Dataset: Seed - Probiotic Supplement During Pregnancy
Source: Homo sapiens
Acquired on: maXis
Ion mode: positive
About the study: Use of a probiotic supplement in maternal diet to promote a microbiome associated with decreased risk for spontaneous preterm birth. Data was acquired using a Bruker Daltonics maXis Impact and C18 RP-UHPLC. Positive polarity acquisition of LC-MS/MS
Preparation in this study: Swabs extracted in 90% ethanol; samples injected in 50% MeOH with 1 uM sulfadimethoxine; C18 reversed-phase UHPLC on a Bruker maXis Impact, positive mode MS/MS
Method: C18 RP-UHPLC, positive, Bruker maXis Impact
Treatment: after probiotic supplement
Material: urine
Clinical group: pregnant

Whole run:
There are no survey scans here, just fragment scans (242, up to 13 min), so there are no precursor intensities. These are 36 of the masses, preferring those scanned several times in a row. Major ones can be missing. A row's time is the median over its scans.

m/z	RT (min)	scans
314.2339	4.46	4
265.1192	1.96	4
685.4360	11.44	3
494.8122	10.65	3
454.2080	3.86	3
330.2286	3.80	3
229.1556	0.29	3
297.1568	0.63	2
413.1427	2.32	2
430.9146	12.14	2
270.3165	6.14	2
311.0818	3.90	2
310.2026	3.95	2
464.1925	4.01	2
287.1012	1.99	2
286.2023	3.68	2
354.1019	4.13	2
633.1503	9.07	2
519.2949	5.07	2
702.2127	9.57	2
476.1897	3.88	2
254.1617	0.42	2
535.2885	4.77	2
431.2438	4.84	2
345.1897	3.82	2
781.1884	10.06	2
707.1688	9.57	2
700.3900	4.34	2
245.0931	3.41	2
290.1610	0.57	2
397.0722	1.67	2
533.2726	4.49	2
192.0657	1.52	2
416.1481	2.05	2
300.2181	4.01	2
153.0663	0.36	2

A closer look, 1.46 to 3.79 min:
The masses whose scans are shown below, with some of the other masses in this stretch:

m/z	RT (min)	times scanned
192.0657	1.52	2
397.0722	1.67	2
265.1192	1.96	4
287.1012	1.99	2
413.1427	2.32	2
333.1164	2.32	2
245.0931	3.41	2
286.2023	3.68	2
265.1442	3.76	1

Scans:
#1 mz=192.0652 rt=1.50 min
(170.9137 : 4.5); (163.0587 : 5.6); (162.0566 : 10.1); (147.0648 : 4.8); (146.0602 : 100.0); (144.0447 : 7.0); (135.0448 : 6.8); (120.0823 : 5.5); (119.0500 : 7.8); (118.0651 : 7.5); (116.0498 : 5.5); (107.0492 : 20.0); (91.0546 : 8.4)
Tentative composition C10H10NO3+. A better scan would help confirm this. Confidence 0.74.
Assigned peaks:
  m/z 91.0546 C7H7+
  m/z 107.0492 C7H7O+
  m/z 116.0498 C8H6N+
  m/z 118.0651 C8H8N+
  m/z 119.0500 C8H7O+
  m/z 135.0448 C8H7O2+
  m/z 144.0447 C9H6NO+
  m/z 146.0602 C9H8NO+

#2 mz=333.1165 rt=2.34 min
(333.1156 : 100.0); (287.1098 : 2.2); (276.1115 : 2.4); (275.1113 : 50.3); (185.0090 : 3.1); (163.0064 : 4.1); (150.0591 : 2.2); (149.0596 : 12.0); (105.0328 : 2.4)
Tentative composition C12H22NaO9+. Confidence 0.50.
Assigned peaks:
  m/z 105.0328 C7H5O+
  m/z 149.0596 C9H9O2+
  m/z 275.1113 C10H20NaO7+
  m/z 287.1098 C11H20NaO7+
  m/z 333.1156 C12H22NaO9+ (precursor)

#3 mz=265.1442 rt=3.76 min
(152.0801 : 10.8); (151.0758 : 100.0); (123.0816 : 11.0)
Tentatively Gamma-CEHC, Cc1c(O)cc2c(c1C)OC(C)(CCC(=O)O)CC2 (C15H20O4, [M+H]+). Confidence 0.59. Likely class: Benzopyrans.
Assigned peaks:
  m/z 123.0816 C8H11O+
  m/z 151.0758 C9H11O2+
Candidates for C15H20O4 [M+H]+, with the chance of each:
  Gamma-CEHC, Cc1c(O)cc2c(c1C)OC(C)(CCC(=O)O)CC2, p=59%
  Cc1cc2c(c(C)c1O)CC(CC(=O)O)C(C)(C)O2, p=5%
  Cc1cc2c(c(C)c1O)CCC(C)(CCC(=O)O)O2, p=4%
  Cc1cc(O)c(C)c2c1OC(C)(CCC(=O)O)CC2, p=3%
  none of these, p=29%

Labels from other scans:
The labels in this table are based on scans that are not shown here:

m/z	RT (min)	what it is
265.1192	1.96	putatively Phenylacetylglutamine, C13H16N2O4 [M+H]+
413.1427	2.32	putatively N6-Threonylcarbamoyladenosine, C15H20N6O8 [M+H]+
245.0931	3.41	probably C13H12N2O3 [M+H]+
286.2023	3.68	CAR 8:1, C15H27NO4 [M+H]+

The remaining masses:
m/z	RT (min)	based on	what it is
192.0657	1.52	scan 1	tentatively C10H10NO3+
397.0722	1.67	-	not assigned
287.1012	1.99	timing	probably [M+Na]+ of the molecule that gives 265.1192 (putatively Phenylacetylglutamine)
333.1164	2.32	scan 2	tentatively C12H22NaO9+
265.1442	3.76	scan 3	tentatively Gamma-CEHC, C15H20O4 [M+H]+

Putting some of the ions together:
- At 1.96 min, 2 masses probably come from one molecule, putatively Phenylacetylglutamine (C13H16N2O4): 265.1192 [M+H]+ and 287.1012 [M+Na]+.